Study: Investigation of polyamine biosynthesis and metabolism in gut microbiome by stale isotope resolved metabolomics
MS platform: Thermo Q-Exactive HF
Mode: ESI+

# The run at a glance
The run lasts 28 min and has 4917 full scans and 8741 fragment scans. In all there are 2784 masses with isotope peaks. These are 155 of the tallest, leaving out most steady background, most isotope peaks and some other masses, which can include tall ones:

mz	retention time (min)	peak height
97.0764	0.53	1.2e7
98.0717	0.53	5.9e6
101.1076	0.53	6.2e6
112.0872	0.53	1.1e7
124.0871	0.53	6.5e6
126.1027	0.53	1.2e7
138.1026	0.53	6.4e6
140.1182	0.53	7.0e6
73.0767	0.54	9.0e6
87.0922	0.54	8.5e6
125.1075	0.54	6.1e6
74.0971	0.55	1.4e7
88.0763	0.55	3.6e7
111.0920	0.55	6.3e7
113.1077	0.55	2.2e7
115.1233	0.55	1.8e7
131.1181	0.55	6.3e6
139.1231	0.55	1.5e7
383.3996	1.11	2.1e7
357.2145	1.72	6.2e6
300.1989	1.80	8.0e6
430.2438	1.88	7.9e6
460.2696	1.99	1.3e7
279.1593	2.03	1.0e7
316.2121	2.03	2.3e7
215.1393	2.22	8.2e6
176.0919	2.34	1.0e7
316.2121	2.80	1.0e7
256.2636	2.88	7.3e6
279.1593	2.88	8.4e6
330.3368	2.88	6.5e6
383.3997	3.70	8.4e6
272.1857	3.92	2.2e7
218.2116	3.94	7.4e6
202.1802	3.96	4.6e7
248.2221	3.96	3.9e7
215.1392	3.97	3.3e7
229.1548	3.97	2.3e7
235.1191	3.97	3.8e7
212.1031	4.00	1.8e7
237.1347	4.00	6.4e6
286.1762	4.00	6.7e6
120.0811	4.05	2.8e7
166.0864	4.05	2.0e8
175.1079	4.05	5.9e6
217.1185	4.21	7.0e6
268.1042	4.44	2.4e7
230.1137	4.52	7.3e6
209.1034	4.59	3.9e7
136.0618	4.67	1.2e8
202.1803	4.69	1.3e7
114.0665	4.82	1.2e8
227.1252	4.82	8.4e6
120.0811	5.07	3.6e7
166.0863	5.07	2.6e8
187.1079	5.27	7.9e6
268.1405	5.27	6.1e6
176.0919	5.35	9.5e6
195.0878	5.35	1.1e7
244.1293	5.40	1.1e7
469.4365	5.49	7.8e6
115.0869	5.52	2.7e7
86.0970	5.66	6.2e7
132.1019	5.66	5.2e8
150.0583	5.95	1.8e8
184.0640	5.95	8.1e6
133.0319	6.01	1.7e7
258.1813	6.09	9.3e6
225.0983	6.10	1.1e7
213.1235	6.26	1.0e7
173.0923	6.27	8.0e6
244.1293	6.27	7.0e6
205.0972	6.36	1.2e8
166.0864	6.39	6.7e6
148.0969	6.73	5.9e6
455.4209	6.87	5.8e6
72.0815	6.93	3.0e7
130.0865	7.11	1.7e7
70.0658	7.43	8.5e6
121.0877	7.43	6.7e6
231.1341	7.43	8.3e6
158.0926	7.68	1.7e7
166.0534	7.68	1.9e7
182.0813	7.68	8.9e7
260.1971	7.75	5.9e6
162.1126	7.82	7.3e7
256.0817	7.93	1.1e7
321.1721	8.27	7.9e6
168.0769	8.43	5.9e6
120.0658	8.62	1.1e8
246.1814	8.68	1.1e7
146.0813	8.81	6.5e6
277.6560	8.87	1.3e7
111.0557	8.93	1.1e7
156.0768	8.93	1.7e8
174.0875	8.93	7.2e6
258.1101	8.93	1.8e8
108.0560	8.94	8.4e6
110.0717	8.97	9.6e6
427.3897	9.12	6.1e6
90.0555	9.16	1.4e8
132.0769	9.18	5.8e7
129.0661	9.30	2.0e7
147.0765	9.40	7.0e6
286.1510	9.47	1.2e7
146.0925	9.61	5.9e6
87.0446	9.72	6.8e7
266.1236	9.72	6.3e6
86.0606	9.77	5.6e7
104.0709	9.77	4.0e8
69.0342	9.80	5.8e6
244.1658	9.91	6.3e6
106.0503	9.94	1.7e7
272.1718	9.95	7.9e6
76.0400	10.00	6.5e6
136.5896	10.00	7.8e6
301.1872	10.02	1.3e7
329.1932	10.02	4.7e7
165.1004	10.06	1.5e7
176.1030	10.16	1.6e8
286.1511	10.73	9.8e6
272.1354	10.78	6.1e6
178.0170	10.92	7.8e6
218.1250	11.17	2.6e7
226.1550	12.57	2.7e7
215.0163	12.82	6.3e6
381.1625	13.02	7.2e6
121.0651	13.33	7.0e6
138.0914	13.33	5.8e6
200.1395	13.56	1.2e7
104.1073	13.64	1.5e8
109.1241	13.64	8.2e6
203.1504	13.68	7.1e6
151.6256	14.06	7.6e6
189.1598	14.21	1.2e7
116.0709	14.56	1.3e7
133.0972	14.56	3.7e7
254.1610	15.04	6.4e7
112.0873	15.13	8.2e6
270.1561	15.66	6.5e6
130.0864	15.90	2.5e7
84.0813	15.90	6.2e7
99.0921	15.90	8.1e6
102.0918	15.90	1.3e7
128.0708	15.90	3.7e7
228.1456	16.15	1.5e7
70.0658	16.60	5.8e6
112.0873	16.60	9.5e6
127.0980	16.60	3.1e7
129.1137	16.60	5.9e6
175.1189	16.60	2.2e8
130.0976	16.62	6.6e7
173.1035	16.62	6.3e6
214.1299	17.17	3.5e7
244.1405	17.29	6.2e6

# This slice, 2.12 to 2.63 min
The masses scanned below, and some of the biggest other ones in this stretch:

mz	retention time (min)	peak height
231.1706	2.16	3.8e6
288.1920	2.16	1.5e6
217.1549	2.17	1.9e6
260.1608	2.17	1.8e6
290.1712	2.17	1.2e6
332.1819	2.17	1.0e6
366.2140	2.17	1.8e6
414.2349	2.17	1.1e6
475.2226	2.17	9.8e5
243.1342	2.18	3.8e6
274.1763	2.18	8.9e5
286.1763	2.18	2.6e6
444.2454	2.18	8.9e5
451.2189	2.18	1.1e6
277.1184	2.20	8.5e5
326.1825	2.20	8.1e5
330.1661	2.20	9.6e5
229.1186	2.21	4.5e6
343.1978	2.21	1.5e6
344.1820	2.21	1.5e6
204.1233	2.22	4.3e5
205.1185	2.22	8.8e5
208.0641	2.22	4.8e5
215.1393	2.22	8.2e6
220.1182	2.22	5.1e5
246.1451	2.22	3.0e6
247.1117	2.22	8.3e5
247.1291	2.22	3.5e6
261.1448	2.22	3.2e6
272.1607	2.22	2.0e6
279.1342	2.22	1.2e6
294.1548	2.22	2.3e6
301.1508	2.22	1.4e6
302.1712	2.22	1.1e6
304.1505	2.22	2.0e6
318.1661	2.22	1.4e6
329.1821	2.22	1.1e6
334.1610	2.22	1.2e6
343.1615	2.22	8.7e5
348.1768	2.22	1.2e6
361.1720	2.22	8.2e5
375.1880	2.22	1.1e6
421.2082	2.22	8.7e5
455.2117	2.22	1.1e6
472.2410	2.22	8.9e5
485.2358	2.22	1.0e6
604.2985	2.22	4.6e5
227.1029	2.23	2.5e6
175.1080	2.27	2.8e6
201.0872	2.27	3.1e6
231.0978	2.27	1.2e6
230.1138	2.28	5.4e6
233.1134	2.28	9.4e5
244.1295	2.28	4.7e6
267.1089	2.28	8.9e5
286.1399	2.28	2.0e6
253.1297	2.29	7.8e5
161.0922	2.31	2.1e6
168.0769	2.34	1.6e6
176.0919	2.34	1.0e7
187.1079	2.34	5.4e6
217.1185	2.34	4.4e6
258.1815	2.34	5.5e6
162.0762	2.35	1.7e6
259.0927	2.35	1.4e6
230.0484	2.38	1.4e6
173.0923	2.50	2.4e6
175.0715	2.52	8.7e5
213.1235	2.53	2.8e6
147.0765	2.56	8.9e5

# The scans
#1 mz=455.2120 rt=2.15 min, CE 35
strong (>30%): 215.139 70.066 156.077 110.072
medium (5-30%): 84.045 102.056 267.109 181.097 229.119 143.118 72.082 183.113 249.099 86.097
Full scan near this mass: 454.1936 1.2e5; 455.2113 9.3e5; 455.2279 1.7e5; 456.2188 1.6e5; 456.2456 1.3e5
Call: Likely formula C20H30N4O8 ([M+H]+, ion C20H31N4O8+).
Peaks: m/z 229.119 C10H17N2O4+ | m/z 215.139 C10H19N2O3+ | m/z 183.113 C9H15N2O2+ | m/z 181.097 C9H13N2O2+ | m/z 156.077 C6H10N3O2+ | m/z 143.118 C7H15N2O+ | m/z 110.072 C5H8N3+ | m/z 102.056 C4H8NO2+ | m/z 86.097 C5H12N+ | m/z 84.045 C4H6NO+ | m/z 72.082 C4H10N+ | m/z 70.066 C4H8N+
Possible structures (probability): 0.13 CC(C)C(NC(=O)C1CCCN1C(=O)C(CCC(=O)O)NC(=O)C1CCC(=O)N1)C(=O)O as [M+H]+ (in silico) | 0.03 CC(C)C(NC(=O)C1CCCN1C(=O)C(CCC(=O)O)NC(=O)C(N)CCC(=O)O)C(=O)O as [M+H-H2O]+ (in silico) | 0.84 not listed

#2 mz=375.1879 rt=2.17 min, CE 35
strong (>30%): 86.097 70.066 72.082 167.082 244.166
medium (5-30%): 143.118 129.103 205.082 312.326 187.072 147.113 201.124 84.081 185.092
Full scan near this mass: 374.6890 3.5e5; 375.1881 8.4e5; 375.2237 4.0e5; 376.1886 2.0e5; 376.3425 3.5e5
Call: Likely formula C15H26N4O7 ([M+H]+, ion C15H27N4O7+). A better scan would help confirm this.
Peaks: m/z 244.166 C11H22N3O3+ (C4H5NO4 lost) | m/z 205.082 C7H13N2O5+ (C8H14N2O2 lost) | m/z 201.124 C9H17N2O3+ (C6H10N2O4 lost) | m/z 187.072 C7H11N2O4+ (C8H16N2O3 lost) | m/z 185.092 C8H13N2O3+ (C7H14N2O4 lost) | m/z 167.082 C8H11N2O2+ | m/z 147.113 C6H15N2O2+ | m/z 143.118 C7H15N2O+ | m/z 129.103 C6H13N2O+ | m/z 86.097 C5H12N+ | m/z 84.081 C5H10N+ | m/z 72.082 C4H10N+ | m/z 70.066 C4H8N+

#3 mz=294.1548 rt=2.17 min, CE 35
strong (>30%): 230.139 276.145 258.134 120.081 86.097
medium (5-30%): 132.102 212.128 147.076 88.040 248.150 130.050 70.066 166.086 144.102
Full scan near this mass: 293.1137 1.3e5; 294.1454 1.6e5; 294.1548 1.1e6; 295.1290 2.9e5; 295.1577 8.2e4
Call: Likely formula C12H23NO7 ([M+H]+, ion C12H24NO7+).
Peaks: m/z 276.145 C12H22NO6+ (H2O lost) | m/z 258.134 C12H20NO5+ (2 H2O lost) | m/z 248.150 C11H22NO5+ (CH2O2 lost) | m/z 230.139 C11H20NO4+ (CH2O2 + H2O lost) | m/z 212.128 C11H18NO3+ | m/z 166.086 C9H12NO2+ | m/z 144.102 C7H14NO2+ (C5H10O5 lost) | m/z 132.102 C6H14NO2+ (C6H10O5 lost) | m/z 130.050 C5H8NO3+ (C7H16O4 lost) | m/z 120.081 C8H10N+ | m/z 88.040 C3H6NO2+ | m/z 86.097 C5H12N+ | m/z 70.066 C4H8N+

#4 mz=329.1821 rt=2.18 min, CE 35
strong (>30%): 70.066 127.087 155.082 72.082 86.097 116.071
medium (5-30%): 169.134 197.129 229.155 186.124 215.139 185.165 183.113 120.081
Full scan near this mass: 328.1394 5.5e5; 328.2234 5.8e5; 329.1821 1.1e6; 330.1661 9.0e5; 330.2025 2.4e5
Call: Likely formula C14H24N4O5 ([M+H]+, ion C14H25N4O5+).
Peaks: m/z 229.155 C11H21N2O3+ (C3H4N2O2 lost) | m/z 215.139 C10H19N2O3+ (C4H6N2O2 lost) | m/z 197.129 C10H17N2O2+ (C4H8N2O3 lost) | m/z 186.124 C8H16N3O2+ (C6H9NO3 lost) | m/z 185.165 C10H21N2O+ (C4H4N2O4 lost) | m/z 183.113 C9H15N2O2+ (C5H10N2O3 lost) | m/z 169.134 C9H17N2O+ (C5H8N2O4 lost) | m/z 155.082 C7H11N2O2+ (C7H14N2O3 lost) | m/z 127.087 C6H11N2O+ | m/z 120.081 C8H10N+ | m/z 116.071 C5H10NO2+ | m/z 86.097 C5H12N+ | m/z 72.082 C4H10N+ | m/z 70.066 C4H8N+

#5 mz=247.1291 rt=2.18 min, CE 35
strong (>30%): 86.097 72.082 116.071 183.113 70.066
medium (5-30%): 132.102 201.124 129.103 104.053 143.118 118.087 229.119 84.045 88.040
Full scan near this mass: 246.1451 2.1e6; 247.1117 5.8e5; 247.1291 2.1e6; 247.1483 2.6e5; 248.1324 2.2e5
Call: Tentatively H-glu-val-oh, CC(C)C(NC(=O)C(N)CCC(=O)O)C(=O)O or a related isomer (C10H18N2O5, [M+H]+).
Peaks: m/z 229.119 C10H17N2O4+ (H2O lost) | m/z 201.124 C9H17N2O3+ (CH2O2 lost) | m/z 183.113 C9H15N2O2+ (CH2O2 + H2O lost) | m/z 143.118 C7H15N2O+ (C3H4O4 lost) | m/z 132.102 C6H14NO2+ (C4H5NO3 lost) | m/z 129.103 C6H13N2O+ (C4H6O4 lost) | m/z 118.087 C5H12NO2+ (C5H7NO3 lost) | m/z 116.071 C5H10NO2+ (C5H9NO3 lost) | m/z 88.040 C3H6NO2+ (C7H13NO3 lost) | m/z 86.097 C5H12N+ (C5H7NO5 lost) | m/z 84.045 C4H6NO+ (C6H13NO4 lost) | m/z 72.082 C4H10N+ (C6H9NO5 lost) | m/z 70.066 C4H8N+ (C6H11NO5 lost)
Possible structures for C10H18N2O5 [M+H]+ (probability): 0.42 H-glu-val-oh, CC(C)C(NC(=O)C(N)CCC(=O)O)C(=O)O | 0.11 gamma-glutamylvaline, CC(C)C(NC(=O)CCC(N)C(=O)O)C(=O)O | 0.47 not listed

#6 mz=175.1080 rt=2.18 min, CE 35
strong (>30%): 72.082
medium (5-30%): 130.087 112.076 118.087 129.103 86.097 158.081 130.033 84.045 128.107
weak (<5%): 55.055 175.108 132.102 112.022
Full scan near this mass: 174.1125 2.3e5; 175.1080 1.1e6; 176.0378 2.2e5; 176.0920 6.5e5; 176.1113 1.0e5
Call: Tentatively Gly-Val, CC(C)C(NC(=O)CN)C(=O)O or a related isomer (C7H14N2O3, [M+H]+).
Peaks: m/z 175.108 C7H15N2O3+ precursor | m/z 158.081 C7H12NO3+ (NH3 lost) | m/z 130.087 C6H12NO2+ (CH3NO lost) | m/z 129.103 C6H13N2O+ (CH2O2 lost) | m/z 118.087 C5H12NO2+ (C2H3NO lost) | m/z 112.076 C6H10NO+ (CH5NO2 lost) | m/z 86.097 C5H12N+ (C2H3NO3 lost) | m/z 84.045 C4H6NO+ (C3H9NO2 lost) | m/z 72.082 C4H10N+ (C3H5NO3 lost) | m/z 55.055 C4H7+ (C3H8N2O3 lost)

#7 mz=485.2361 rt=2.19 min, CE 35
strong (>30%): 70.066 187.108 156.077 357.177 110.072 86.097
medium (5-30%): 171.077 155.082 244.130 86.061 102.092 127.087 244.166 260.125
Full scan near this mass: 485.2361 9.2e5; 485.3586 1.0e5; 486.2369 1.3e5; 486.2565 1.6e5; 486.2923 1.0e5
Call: Likely formula C20H32N6O8 ([M+H]+, ion C20H33N6O8+). Likely class: Polypeptides.
Peaks: m/z 357.177 C15H25N4O6+ (C5H8N2O2 lost) | m/z 260.125 C10H18N3O5+ | m/z 244.166 C11H22N3O3+ | m/z 244.130 C10H18N3O4+ | m/z 187.108 C8H15N2O3+ | m/z 171.077 C7H11N2O3+ | m/z 156.077 C6H10N3O2+ | m/z 155.082 C7H11N2O2+ | m/z 127.087 C6H11N2O+ | m/z 110.072 C5H8N3+ | m/z 102.092 C5H12NO+ | m/z 86.097 C5H12N+ | m/z 86.061 C4H8NO+ | m/z 70.066 C4H8N+

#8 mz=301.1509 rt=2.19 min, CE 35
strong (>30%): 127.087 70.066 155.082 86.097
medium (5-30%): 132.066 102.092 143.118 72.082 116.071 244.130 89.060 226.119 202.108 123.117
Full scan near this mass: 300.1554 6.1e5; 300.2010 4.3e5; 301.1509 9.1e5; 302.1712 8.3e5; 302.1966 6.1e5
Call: Likely formula C12H20N4O5 ([M+H]+, ion C12H21N4O5+).
Peaks: m/z 244.130 C10H18N3O4+ (C2H3NO lost) | m/z 226.119 C10H16N3O3+ (C2H5NO2 lost) | m/z 202.108 C9H16NO4+ (C3H5N3O lost) | m/z 155.082 C7H11N2O2+ (C5H10N2O3 lost) | m/z 143.118 C7H15N2O+ (C5H6N2O4 lost) | m/z 132.066 C5H10NO3+ (C7H11N3O2 lost) | m/z 127.087 C6H11N2O+ (C6H10N2O4 lost) | m/z 123.117 C9H15+ (C3H6N4O5 lost) | m/z 116.071 C5H10NO2+ (C7H11N3O3 lost) | m/z 102.092 C5H12NO+ (C7H9N3O4 lost) | m/z 89.060 C4H9O2+ | m/z 86.097 C5H12N+ | m/z 72.082 C4H10N+ | m/z 70.066 C4H8N+

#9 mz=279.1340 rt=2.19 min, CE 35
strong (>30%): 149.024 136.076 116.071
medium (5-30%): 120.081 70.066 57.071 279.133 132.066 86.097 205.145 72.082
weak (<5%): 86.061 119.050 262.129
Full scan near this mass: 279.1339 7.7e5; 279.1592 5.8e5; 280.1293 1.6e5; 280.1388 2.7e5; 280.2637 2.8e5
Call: The ion is C14H19N2O4+.
Peaks: m/z 279.133 C14H19N2O4+ precursor | m/z 149.024 C8H5O3+ (C6H14N2O lost) | m/z 136.076 C8H10NO+ (C6H9NO3 lost) | m/z 132.066 C5H10NO3+ (C9H9NO lost) | m/z 120.081 C8H10N+ (C6H9NO4 lost) | m/z 119.050 C8H7O+ (C6H12N2O3 lost) | m/z 116.071 C5H10NO2+ (C9H9NO2 lost) | m/z 86.097 C5H12N+ (C9H7NO4 lost) | m/z 86.061 C4H8NO+ (C10H11NO3 lost) | m/z 72.082 C4H10N+ | m/z 70.066 C4H8N+ | m/z 57.071 C4H9+

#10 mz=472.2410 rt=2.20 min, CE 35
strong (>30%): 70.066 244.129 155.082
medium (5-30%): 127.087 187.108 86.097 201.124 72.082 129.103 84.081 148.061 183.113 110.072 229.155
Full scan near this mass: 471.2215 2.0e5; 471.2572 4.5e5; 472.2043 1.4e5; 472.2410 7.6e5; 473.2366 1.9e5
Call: The ion is C20H34N5O8+.
Peaks: m/z 244.129 C10H18N3O4+ | m/z 229.155 C11H21N2O3+ | m/z 201.124 C9H17N2O3+ | m/z 187.108 C8H15N2O3+ | m/z 183.113 C9H15N2O2+ | m/z 155.082 C7H11N2O2+ | m/z 148.061 C5H10NO4+ | m/z 129.103 C6H13N2O+ | m/z 127.087 C6H11N2O+ | m/z 110.072 C5H8N3+ | m/z 86.097 C5H12N+ | m/z 84.081 C5H10N+ | m/z 72.082 C4H10N+ | m/z 70.066 C4H8N+

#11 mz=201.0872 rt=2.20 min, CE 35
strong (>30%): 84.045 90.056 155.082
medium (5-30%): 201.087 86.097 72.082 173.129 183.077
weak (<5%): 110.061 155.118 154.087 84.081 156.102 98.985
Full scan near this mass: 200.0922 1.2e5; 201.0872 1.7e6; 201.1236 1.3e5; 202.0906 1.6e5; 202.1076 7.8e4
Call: Level 3: related to the [M+H]+ ion of Pyroglutamylvaline, CC(C)C(NC(=O)C1CCC(=O)N1)C(=O)O, with -C2H4 (-28.0313 Da). Likely C8H12N2O4, observed as [M+H]+. The formula is firmer than the structure.
Peaks: m/z 201.087 C8H13N2O4+ precursor | m/z 183.077 C8H11N2O3+ (H2O lost) | m/z 155.082 C7H11N2O2+ (CH2O2 lost) | m/z 110.061 C6H8NO+ (C2H5NO3 lost) | m/z 90.056 C3H8NO2+ (C5H5NO2 lost) | m/z 86.097 C5H12N+ (C3HNO4 lost) | m/z 84.045 C4H6NO+ (C4H7NO3 lost) | m/z 72.082 C4H10N+ (C4H3NO4 lost)

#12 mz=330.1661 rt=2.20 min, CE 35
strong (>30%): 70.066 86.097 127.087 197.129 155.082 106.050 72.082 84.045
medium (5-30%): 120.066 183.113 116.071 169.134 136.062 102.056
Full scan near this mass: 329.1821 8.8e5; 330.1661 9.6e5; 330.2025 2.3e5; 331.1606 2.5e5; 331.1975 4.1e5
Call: Ion formula probably C14H24N3O6+.
Peaks: m/z 197.129 C10H17N2O2+ (C4H7NO4 lost) | m/z 183.113 C9H15N2O2+ (C5H9NO4 lost) | m/z 169.134 C9H17N2O+ (C5H7NO5 lost) | m/z 155.082 C7H11N2O2+ (C7H13NO4 lost) | m/z 127.087 C6H11N2O+ | m/z 120.066 C4H10NO3+ | m/z 116.071 C5H10NO2+ | m/z 106.050 C3H8NO3+ | m/z 102.056 C4H8NO2+ | m/z 86.097 C5H12N+ | m/z 84.045 C4H6NO+ | m/z 72.082 C4H10N+ | m/z 70.066 C4H8N+

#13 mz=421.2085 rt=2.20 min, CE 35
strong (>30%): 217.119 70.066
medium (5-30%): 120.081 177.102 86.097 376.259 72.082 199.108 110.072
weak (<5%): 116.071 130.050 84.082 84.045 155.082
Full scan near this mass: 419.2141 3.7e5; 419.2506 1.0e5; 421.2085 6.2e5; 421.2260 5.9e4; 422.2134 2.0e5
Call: Likely formula C20H28N4O6 ([M+H]+, ion C20H29N4O6+).
Peaks: m/z 217.119 C9H17N2O4+ | m/z 199.108 C9H15N2O3+ | m/z 177.102 C10H13N2O+ | m/z 120.081 C8H10N+ | m/z 110.072 C5H8N3+ | m/z 86.097 C5H12N+ | m/z 72.082 C4H10N+ | m/z 70.066 C4H8N+
Possible structures for C20H28N4O6 [M+H]+ (probability): 0.20 CC(O)C(NC(=O)C1CCCN1C(=O)C(Cc1ccccc1)NC(=O)CN)C(=O)O (in silico) | 0.80 not listed

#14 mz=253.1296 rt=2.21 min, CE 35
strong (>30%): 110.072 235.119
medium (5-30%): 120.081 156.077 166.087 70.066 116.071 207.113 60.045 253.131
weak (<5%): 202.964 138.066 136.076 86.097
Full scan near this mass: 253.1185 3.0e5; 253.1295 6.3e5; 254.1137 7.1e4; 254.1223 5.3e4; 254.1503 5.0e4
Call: [M+H]+ of C11H16N4O3; probably Pro-His, O=C(O)C(Cc1cnc[nH]1)NC(=O)C1CCCN1 or a near isomer.
Peaks: m/z 253.131 C11H17N4O3+ precursor | m/z 235.119 C11H15N4O2+ (H2O lost) | m/z 166.087 C9H12NO2+ (C2H5N3O lost) | m/z 156.077 C6H10N3O2+ (C5H7NO lost) | m/z 120.081 C8H10N+ (C3H7N3O3 lost) | m/z 116.071 C5H10NO2+ (C6H7N3O lost) | m/z 110.072 C5H8N3+ (C6H9NO3 lost) | m/z 70.066 C4H8N+ (C7H9N3O3 lost) | m/z 60.045 C2H6NO+ (C9H11N3O2 lost)

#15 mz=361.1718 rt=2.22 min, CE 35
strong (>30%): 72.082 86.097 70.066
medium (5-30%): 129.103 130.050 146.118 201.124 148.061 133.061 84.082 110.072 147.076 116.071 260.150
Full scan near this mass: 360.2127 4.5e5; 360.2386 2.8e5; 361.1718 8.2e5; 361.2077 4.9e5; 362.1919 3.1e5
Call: Tentative formulas, best first: C14H25N4O7+, score 0.83. Top candidate: [M+H]+ of C14H24N4O7. If C14H25N4O7+: fragment formulas: 260.150 C12H22NO5+, 201.124 C9H17N2O3+, 148.061 C5H10NO4+, 147.076 C5H11N2O3+, 146.118 C7H16NO2+, 133.061 C4H9N2O3+, 130.050 C5H8NO3+, 129.103 C6H13N2O+, 116.071 C5H10NO2+, 110.072 C5H8N3+, 86.097 C5H12N+, 84.082 C5H10N+, 72.082 C4H10N+, 70.066 C4H8N+.

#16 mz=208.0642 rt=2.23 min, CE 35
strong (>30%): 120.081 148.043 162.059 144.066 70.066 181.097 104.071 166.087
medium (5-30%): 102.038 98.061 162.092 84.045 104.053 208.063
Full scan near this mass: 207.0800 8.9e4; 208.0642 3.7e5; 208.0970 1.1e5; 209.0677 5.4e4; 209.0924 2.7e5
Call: Likely formula C7H13NO4S ([M+H]+, ion C7H14NO4S+).
Peaks: m/z 208.063 C7H14NO4S+ precursor | m/z 162.059 C6H12NO2S+ (CH2O2 lost) | m/z 148.043 C5H10NO2S+ (C2H4O2 lost) | m/z 144.066 C6H10NO3+ (CH4OS lost) | m/z 104.071 C4H10NO2+ (C3H4O2S lost) | m/z 104.053 C4H10NS+ (C3H4O4 lost) | m/z 102.038 C4H8NS+ (C3H6O4 lost) | m/z 98.061 C5H8NO+ (C2H6O3S lost) | m/z 84.045 C4H6NO+ (C3H8O3S lost) | m/z 70.066 C4H8N+ (C3H6O4S lost)
Possible structures for C7H13NO4S [M+H]+ (probability): 0.15 CC(CC(=O)O)NC(CS)C(=O)O (in silico) | 0.04 2-[[(1R)-1-carboxy-2-sulfanylethyl]amino]butanoic acid, CCC(NC(CS)C(=O)O)C(=O)O | 0.81 not listed

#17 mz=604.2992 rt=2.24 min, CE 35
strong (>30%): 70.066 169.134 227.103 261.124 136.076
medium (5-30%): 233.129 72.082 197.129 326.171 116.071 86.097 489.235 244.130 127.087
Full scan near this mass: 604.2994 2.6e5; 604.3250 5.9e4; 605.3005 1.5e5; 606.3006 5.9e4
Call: Tentatively beta-casochemotide-1, CC(C)C(NC(=O)C1CCCN1C(=O)C(N)Cc1ccc(O)cc1)C(=O)NC(CCC(=O)O)C(=O)N1CCCC1C(=O)O or a related isomer (C29H41N5O9, [M+H]+).
Peaks: m/z 489.235 C24H33N4O7+ (C5H9NO2 lost) | m/z 326.171 C15H24N3O5+ | m/z 261.124 C14H17N2O3+ | m/z 244.130 C10H18N3O4+ | m/z 233.129 C13H17N2O2+ | m/z 227.103 C10H15N2O4+ | m/z 197.129 C10H17N2O2+ | m/z 169.134 C9H17N2O+ | m/z 136.076 C8H10NO+ | m/z 127.087 C6H11N2O+ | m/z 116.071 C5H10NO2+ | m/z 86.097 C5H12N+ | m/z 72.082 C4H10N+ | m/z 70.066 C4H8N+
Possible structures for C29H41N5O9 [M+H]+ (probability): 0.43 beta-casochemotide-1, CC(C)C(NC(=O)C1CCCN1C(=O)C(N)Cc1ccc(O)cc1)C(=O)NC(CCC(=O)O)C(=O)N1CCCC1C(=O)O | 0.57 not listed

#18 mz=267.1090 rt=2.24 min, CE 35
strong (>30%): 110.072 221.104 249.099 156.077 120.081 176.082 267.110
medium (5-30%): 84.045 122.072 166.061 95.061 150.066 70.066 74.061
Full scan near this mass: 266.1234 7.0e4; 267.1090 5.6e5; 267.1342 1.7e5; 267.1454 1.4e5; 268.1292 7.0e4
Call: Tentatively O=C1CCC(C(=O)NC(Cc2cnc[nH]2)C(=O)O)N1 or a related isomer (C11H14N4O4, [M+H]+).
Peaks: m/z 267.110 C11H15N4O4+ precursor | m/z 249.099 C11H13N4O3+ (H2O lost) | m/z 221.104 C10H13N4O2+ (CH2O2 lost) | m/z 176.082 C9H10N3O+ (C2H5NO3 lost) | m/z 166.061 C7H8N3O2+ (C4H7NO2 lost) | m/z 156.077 C6H10N3O2+ (C5H5NO2 lost) | m/z 150.066 C7H8N3O+ (C4H7NO3 lost) | m/z 122.072 C6H8N3+ (C5H7NO4 lost) | m/z 120.081 C8H10N+ (C3H5N3O4 lost) | m/z 110.072 C5H8N3+ (C6H7NO4 lost) | m/z 95.061 C5H7N2+ (C6H8N2O4 lost) | m/z 84.045 C4H6NO+ (C7H9N3O3 lost) | m/z 74.061 C3H8NO+ (C8H7N3O3 lost) | m/z 70.066 C4H8N+ (C7H7N3O4 lost)
Possible structures for C11H14N4O4 [M+H]+ (probability): 0.43 O=C1CCC(C(=O)NC(Cc2cnc[nH]2)C(=O)O)N1 | 0.57 not listed

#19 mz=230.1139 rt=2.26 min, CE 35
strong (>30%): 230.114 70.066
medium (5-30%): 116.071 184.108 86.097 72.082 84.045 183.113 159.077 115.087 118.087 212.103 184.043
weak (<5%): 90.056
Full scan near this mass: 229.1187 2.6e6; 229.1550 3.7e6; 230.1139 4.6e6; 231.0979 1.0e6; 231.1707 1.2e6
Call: Likely formula C9H15N3O4 ([M+H]+, ion C9H16N3O4+).
Peaks: m/z 230.114 C9H16N3O4+ precursor | m/z 212.103 C9H14N3O3+ (H2O lost) | m/z 184.108 C8H14N3O2+ (CH2O2 lost) | m/z 159.077 C6H11N2O3+ (C3H5NO lost) | m/z 118.087 C5H12NO2+ (C4H4N2O2 lost) | m/z 116.071 C5H10NO2+ (C4H6N2O2 lost) | m/z 115.087 C5H11N2O+ (C4H5NO3 lost) | m/z 90.056 C3H8NO2+ (C6H8N2O2 lost) | m/z 86.097 C5H12N+ (C4H4N2O4 lost) | m/z 84.045 C4H6NO+ (C5H10N2O3 lost) | m/z 72.082 C4H10N+ (C5H6N2O4 lost) | m/z 70.066 C4H8N+ (C5H8N2O4 lost)

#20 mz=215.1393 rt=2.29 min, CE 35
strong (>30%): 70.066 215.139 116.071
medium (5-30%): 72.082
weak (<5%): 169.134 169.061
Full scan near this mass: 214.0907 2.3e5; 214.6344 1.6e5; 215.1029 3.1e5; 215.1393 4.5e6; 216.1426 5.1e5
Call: The ion is C10H19N2O3+. Likely class: Carboxylic acids and derivatives.
Peaks: m/z 215.139 C10H19N2O3+ precursor | m/z 116.071 C5H10NO2+ (C5H9NO lost) | m/z 72.082 C4H10N+ (C6H9NO3 lost) | m/z 70.066 C4H8N+ (C6H11NO3 lost)

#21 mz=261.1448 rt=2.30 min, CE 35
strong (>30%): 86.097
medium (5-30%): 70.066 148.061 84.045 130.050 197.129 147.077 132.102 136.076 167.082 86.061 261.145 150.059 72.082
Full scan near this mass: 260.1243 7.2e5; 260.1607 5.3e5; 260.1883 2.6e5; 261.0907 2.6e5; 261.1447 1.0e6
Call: [M+H]+ of C11H20N2O5. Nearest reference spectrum Leu-Glu, C(N)(CC(C)C)C(=O)NC(CCC(=O)O)C(=O)O; the fit is partial, so an isomer is as likely.
Peaks: m/z 261.145 C11H21N2O5+ precursor | m/z 148.061 C5H10NO4+ (C6H11NO lost) | m/z 147.077 C5H11N2O3+ (C6H10O2 lost) | m/z 136.076 C8H10NO+ | m/z 130.050 C5H8NO3+ (C6H13NO2 lost) | m/z 86.097 C5H12N+ (C6H9NO5 lost) | m/z 84.045 C4H6NO+ (C7H15NO4 lost) | m/z 72.082 C4H10N+ (C7H11NO5 lost) | m/z 70.066 C4H8N+ (C7H13NO5 lost)

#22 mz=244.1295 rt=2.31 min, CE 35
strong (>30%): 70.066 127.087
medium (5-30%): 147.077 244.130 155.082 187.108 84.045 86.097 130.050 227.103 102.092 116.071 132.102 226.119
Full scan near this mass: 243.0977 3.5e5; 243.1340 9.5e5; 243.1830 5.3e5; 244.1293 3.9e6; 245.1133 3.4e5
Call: The ion is C10H18N3O4+.
Peaks: m/z 244.130 C10H18N3O4+ precursor | m/z 227.103 C10H15N2O4+ (NH3 lost) | m/z 226.119 C10H16N3O3+ (H2O lost) | m/z 187.108 C8H15N2O3+ (C2H3NO lost) | m/z 155.082 C7H11N2O2+ (C3H7NO2 lost) | m/z 147.077 C5H11N2O3+ (C5H7NO lost) | m/z 132.102 C6H14NO2+ (C4H4N2O2 lost) | m/z 130.050 C5H8NO3+ (C5H10N2O lost) | m/z 127.087 C6H11N2O+ (C4H7NO3 lost) | m/z 116.071 C5H10NO2+ (C5H8N2O2 lost) | m/z 102.092 C5H12NO+ (C5H6N2O3 lost) | m/z 86.097 C5H12N+ (C5H6N2O4 lost) | m/z 84.045 C4H6NO+ (C6H12N2O3 lost) | m/z 70.066 C4H8N+ (C6H10N2O4 lost)

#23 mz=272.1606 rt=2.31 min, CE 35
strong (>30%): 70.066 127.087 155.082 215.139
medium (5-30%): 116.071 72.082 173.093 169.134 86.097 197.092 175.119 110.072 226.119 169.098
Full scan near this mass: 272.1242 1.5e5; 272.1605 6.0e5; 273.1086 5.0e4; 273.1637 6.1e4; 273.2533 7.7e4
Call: Likely formula C12H21N3O4 ([M+H]+, ion C12H22N3O4+).
Peaks: m/z 226.119 C10H16N3O3+ (C2H6O lost) | m/z 215.139 C10H19N2O3+ (C2H3NO lost) | m/z 197.092 C9H13N2O3+ (C3H9NO lost) | m/z 173.093 C7H13N2O3+ (C5H9NO lost) | m/z 169.134 C9H17N2O+ (C3H5NO3 lost) | m/z 169.098 C8H13N2O2+ (C4H9NO2 lost) | m/z 155.082 C7H11N2O2+ (C5H11NO2 lost) | m/z 127.087 C6H11N2O+ (C6H11NO3 lost) | m/z 116.071 C5H10NO2+ (C7H12N2O2 lost) | m/z 110.072 C5H8N3+ (C7H14O4 lost) | m/z 86.097 C5H12N+ (C7H10N2O4 lost) | m/z 72.082 C4H10N+ | m/z 70.066 C4H8N+
Possible structures for C12H21N3O4 [M+H]+ (probability): 0.51 Gly-Pro-Val, CC(C)C(NC(=O)C1CCCN1C(=O)CN)C(=O)O | 0.49 not listed

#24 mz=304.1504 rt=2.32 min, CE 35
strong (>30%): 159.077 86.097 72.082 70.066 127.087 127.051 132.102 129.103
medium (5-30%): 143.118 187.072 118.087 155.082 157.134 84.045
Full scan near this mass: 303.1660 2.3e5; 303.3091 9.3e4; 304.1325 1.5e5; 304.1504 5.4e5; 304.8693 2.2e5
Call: Likely formula C12H21N3O6 ([M+H]+, ion C12H22N3O6+).
Peaks: m/z 187.072 C7H11N2O4+ (C5H11NO2 lost) | m/z 159.077 C6H11N2O3+ (C6H11NO3 lost) | m/z 157.134 C8H17N2O+ (C4H5NO5 lost) | m/z 155.082 C7H11N2O2+ (C5H11NO4 lost) | m/z 143.118 C7H15N2O+ (C5H7NO5 lost) | m/z 132.102 C6H14NO2+ (C6H8N2O4 lost) | m/z 129.103 C6H13N2O+ (C6H9NO5 lost) | m/z 127.087 C6H11N2O+ (C6H11NO5 lost) | m/z 127.051 C5H7N2O2+ (C7H15NO4 lost) | m/z 118.087 C5H12NO2+ (C7H10N2O4 lost) | m/z 86.097 C5H12N+ | m/z 84.045 C4H6NO+ | m/z 72.082 C4H10N+ | m/z 70.066 C4H8N+

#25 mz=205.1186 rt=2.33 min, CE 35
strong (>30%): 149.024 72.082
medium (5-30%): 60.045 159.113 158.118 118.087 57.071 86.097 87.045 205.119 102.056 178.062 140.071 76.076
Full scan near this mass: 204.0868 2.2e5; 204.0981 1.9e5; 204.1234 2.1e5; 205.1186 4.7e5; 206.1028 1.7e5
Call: Likely formula C8H16N2O4 ([M+H]+, ion C8H17N2O4+).
Peaks: m/z 205.119 C8H17N2O4+ precursor | m/z 159.113 C7H15N2O2+ (CH2O2 lost) | m/z 140.071 C7H10NO2+ | m/z 118.087 C5H12NO2+ (C3H5NO2 lost) | m/z 102.056 C4H8NO2+ (C4H9NO2 lost) | m/z 87.045 C4H7O2+ (C4H10N2O2 lost) | m/z 86.097 C5H12N+ (C3H5NO4 lost) | m/z 76.076 C3H10NO+ (C5H7NO3 lost) | m/z 72.082 C4H10N+ (C4H7NO4 lost) | m/z 60.045 C2H6NO+ (C6H11NO3 lost) | m/z 57.071 C4H9+ (C4H8N2O4 lost)

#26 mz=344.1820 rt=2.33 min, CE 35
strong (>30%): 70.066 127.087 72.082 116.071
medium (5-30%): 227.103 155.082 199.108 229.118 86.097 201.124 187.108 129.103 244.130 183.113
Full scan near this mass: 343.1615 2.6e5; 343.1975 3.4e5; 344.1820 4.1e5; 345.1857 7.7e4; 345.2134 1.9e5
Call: Tentative formulas, best first: C15H26N3O6+, score 0.82. Top candidate: [M+H]+ of C15H25N3O6. If C15H26N3O6+: fragment formulas: 244.130 C10H18N3O4+, 229.118 C10H17N2O4+, 227.103 C10H15N2O4+, 201.124 C9H17N2O3+, 199.108 C9H15N2O3+, 187.108 C8H15N2O3+, 183.113 C9H15N2O2+, 155.082 C7H11N2O2+, 129.103 C6H13N2O+, 127.087 C6H11N2O+, 116.071 C5H10NO2+, 86.097 C5H12N+, 72.082 C4H10N+, 70.066 C4H8N+.

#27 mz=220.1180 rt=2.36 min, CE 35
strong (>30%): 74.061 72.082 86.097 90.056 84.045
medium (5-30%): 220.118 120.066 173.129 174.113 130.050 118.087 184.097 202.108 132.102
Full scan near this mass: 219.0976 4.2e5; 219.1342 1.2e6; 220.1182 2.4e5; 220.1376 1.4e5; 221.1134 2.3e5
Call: Likely formula C9H17NO5 ([M+H]+, ion C9H18NO5+).
Peaks: m/z 220.118 C9H18NO5+ precursor | m/z 202.108 C9H16NO4+ (H2O lost) | m/z 184.097 C9H14NO3+ (2 H2O lost) | m/z 174.113 C8H16NO3+ (CH2O2 lost) | m/z 132.102 C6H14NO2+ (C3H4O3 lost) | m/z 130.050 C5H8NO3+ (C4H10O2 lost) | m/z 120.066 C4H10NO3+ (C5H8O2 lost) | m/z 118.087 C5H12NO2+ (C4H6O3 lost) | m/z 90.056 C3H8NO2+ (C6H10O3 lost) | m/z 86.097 C5H12N+ (C4H6O5 lost) | m/z 84.045 C4H6NO+ (C5H12O4 lost) | m/z 74.061 C3H8NO+ (C6H10O4 lost) | m/z 72.082 C4H10N+ (C5H8O5 lost)

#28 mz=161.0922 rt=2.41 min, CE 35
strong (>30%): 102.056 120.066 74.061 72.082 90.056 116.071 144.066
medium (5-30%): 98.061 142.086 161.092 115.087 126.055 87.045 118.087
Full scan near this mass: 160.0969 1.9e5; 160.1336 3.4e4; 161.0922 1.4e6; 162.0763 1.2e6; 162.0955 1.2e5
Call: The ion is C6H13N2O3+.
Peaks: m/z 161.092 C6H13N2O3+ precursor | m/z 144.066 C6H10NO3+ (NH3 lost) | m/z 126.055 C6H8NO2+ (H2O + NH3 lost) | m/z 120.066 C4H10NO3+ (C2H3N lost) | m/z 118.087 C5H12NO2+ (HNCO lost) | m/z 116.071 C5H10NO2+ (CH3NO lost) | m/z 115.087 C5H11N2O+ (CH2O2 lost) | m/z 102.056 C4H8NO2+ (C2H5NO lost) | m/z 98.061 C5H8NO+ (CH5NO2 lost) | m/z 90.056 C3H8NO2+ (C3H5NO lost) | m/z 87.045 C4H7O2+ (C2H6N2O lost) | m/z 74.061 C3H8NO+ (C3H5NO2 lost) | m/z 72.082 C4H10N+ (C2H3NO3 lost)

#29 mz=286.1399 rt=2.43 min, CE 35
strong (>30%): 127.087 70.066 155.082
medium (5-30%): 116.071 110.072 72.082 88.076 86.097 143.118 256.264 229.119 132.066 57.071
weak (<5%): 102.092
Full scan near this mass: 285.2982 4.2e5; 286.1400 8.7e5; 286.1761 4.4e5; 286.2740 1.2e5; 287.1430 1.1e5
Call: Tentatively Glycyl-prolyl-hydroxyproline, NCC(=O)N1CCCC1C(=O)N1CC(O)CC1C(=O)O or a related isomer (C12H19N3O5, [M+H]+). Likely class: Carboxylic acids and derivatives.
Peaks: m/z 229.119 C10H17N2O4+ (C2H3NO lost) | m/z 155.082 C7H11N2O2+ (C5H9NO3 lost) | m/z 143.118 C7H15N2O+ (C5H5NO4 lost) | m/z 132.066 C5H10NO3+ (C7H10N2O2 lost) | m/z 127.087 C6H11N2O+ (C6H9NO4 lost) | m/z 116.071 C5H10NO2+ (C7H10N2O3 lost) | m/z 110.072 C5H8N3+ (C7H12O5 lost) | m/z 102.092 C5H12NO+ (C7H8N2O4 lost) | m/z 88.076 C4H10NO+ (C8H10N2O4 lost) | m/z 86.097 C5H12N+ | m/z 72.082 C4H10N+ | m/z 70.066 C4H8N+ | m/z 57.071 C4H9+
Possible structures for C12H19N3O5 [M+H]+ (probability): 0.44 Glycyl-prolyl-hydroxyproline, NCC(=O)N1CCCC1C(=O)N1CC(O)CC1C(=O)O | 0.03 Gly-Pro-Hyp, NCC(=O)N1CCCC1C(=O)N1CCC(O)C1C(=O)O | 0.53 not listed

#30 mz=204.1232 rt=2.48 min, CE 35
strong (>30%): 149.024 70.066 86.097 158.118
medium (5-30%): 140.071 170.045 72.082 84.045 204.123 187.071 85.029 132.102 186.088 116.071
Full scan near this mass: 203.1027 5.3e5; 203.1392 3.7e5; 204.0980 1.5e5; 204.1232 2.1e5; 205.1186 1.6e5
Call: The ion is C9H18NO4+. The spectrum may be mixed.
Peaks: m/z 204.123 C9H18NO4+ precursor | m/z 158.118 C8H16NO2+ (CH2O2 lost) | m/z 140.071 C7H10NO2+ | m/z 132.102 C6H14NO2+ (C3H4O2 lost) | m/z 116.071 C5H10NO2+ (C4H8O2 lost) | m/z 86.097 C5H12N+ (C4H6O4 lost) | m/z 85.029 C4H5O2+ (C5H13NO2 lost) | m/z 84.045 C4H6NO+ (C5H12O3 lost) | m/z 72.082 C4H10N+ (C5H8O4 lost) | m/z 70.066 C4H8N+ (C5H10O4 lost)

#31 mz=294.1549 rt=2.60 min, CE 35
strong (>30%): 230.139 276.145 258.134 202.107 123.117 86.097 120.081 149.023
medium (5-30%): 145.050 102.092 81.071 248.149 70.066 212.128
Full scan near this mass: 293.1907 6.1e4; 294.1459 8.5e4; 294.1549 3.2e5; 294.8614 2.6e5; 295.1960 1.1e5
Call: Likely formula C12H23NO7 ([M+H]+, ion C12H24NO7+).
Peaks: m/z 276.145 C12H22NO6+ (H2O lost) | m/z 258.134 C12H20NO5+ (2 H2O lost) | m/z 248.149 C11H22NO5+ (CH2O2 lost) | m/z 230.139 C11H20NO4+ (CH2O2 + H2O lost) | m/z 212.128 C11H18NO3+ | m/z 202.107 C9H16NO4+ (C3H8O3 lost) | m/z 149.023 C8H5O3+ | m/z 145.050 C6H9O4+ (C6H15NO3 lost) | m/z 123.117 C9H15+ (C3H9NO7 lost) | m/z 120.081 C8H10N+ | m/z 102.092 C5H12NO+ (C7H12O6 lost) | m/z 86.097 C5H12N+ | m/z 81.071 C6H9+ | m/z 70.066 C4H8N+
Possible structures for C12H23NO7 [M+H]+ (probability): 0.08 CC(C)CC(NC(C=O)C(O)C(O)C(O)CO)C(=O)O | 0.05 CCC(C)C(NC(C=O)C(O)C(O)C(O)CO)C(=O)O (in silico) | 0.87 not listed

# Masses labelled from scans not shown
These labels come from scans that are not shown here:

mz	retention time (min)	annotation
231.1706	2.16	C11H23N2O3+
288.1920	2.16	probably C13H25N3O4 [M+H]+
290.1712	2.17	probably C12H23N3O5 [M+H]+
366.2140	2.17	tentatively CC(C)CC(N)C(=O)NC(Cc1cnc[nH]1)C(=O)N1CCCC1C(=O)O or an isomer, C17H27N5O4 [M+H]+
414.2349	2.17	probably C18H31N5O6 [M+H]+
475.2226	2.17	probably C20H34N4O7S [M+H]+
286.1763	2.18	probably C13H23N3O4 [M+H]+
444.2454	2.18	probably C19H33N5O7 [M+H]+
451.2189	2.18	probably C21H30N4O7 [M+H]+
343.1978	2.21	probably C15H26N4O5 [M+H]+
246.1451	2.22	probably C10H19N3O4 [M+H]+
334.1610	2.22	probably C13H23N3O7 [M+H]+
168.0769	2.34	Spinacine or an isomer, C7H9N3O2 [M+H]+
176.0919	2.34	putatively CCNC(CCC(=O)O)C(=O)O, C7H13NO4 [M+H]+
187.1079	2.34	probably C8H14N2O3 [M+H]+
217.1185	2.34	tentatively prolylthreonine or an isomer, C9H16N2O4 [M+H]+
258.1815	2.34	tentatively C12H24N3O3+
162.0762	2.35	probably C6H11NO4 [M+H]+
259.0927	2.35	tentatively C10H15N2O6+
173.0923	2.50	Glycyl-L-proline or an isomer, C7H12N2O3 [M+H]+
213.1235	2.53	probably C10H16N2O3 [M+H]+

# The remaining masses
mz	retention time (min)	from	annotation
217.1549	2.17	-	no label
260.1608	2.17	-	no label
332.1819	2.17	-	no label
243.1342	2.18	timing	probably [M+H-H2O]+ of the molecule that gives 261.1448 (tentatively Leu-Glu or an isomer)
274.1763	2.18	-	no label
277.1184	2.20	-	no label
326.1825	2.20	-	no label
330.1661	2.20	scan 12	tentatively C14H24N3O6+
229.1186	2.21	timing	probably [M+H-H2O]+ of the molecule that gives 247.1291 (tentatively H-glu-val-oh or an isomer)
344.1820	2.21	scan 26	no label
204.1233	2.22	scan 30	C9H18NO4+ (the spectrum may be mixed)
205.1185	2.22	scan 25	probably C8H16N2O4 [M+H]+
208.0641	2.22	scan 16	probably C7H13NO4S [M+H]+
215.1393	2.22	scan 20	C10H19N2O3+
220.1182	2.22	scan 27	probably C9H17NO5 [M+H]+
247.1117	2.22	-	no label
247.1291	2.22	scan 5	tentatively H-glu-val-oh or an isomer, C10H18N2O5 [M+H]+
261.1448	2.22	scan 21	tentatively Leu-Glu or an isomer, C11H20N2O5 [M+H]+
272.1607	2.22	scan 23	probably C12H21N3O4 [M+H]+
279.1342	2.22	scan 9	C14H19N2O4+
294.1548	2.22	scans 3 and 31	probably C12H23NO7 [M+H]+
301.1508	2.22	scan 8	probably C12H20N4O5 [M+H]+
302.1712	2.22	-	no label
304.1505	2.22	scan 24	probably C12H21N3O6 [M+H]+
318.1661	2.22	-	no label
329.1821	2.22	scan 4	probably C14H24N4O5 [M+H]+
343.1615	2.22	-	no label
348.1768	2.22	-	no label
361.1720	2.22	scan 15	no label
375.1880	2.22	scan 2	probably C15H26N4O7 [M+H]+
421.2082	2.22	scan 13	probably C20H28N4O6 [M+H]+
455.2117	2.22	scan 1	probably C20H30N4O8 [M+H]+
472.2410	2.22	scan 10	C20H34N5O8+
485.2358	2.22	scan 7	probably C20H32N6O8 [M+H]+
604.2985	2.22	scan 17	tentatively beta-casochemotide-1 or an isomer, C29H41N5O9 [M+H]+
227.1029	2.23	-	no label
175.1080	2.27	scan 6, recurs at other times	tentatively Gly-Val or an isomer, C7H14N2O3 [M+H]+ (perhaps background, or a peak's tail)
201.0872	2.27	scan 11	probably C8H12N2O4 [M+H]+
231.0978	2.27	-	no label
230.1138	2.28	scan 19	probably C9H15N3O4 [M+H]+
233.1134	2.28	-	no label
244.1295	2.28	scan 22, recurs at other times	C10H18N3O4+ (perhaps background, or a peak's tail)
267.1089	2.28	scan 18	tentatively O=C1CCC(C(=O)NC(Cc2cnc[nH]2)C(=O)O)N1 or an isomer, C11H14N4O4 [M+H]+
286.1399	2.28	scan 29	tentatively Glycyl-prolyl-hydroxyproline or an isomer, C12H19N3O5 [M+H]+
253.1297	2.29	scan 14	likely Pro-His or an isomer, C11H16N4O3 [M+H]+
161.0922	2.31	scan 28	C6H13N2O3+
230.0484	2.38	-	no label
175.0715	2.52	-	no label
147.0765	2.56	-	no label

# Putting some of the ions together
- At 2.22 min, 2 masses probably come from one molecule, tentatively H-glu-val-oh or an isomer (C10H18N2O5): 247.1291 [M+H]+ and 229.1186 [M+H-H2O]+.
- At 2.22 min, 2 masses probably come from one molecule, tentatively Leu-Glu or an isomer (C11H20N2O5): 261.1448 [M+H]+ and 243.1342 [M+H-H2O]+.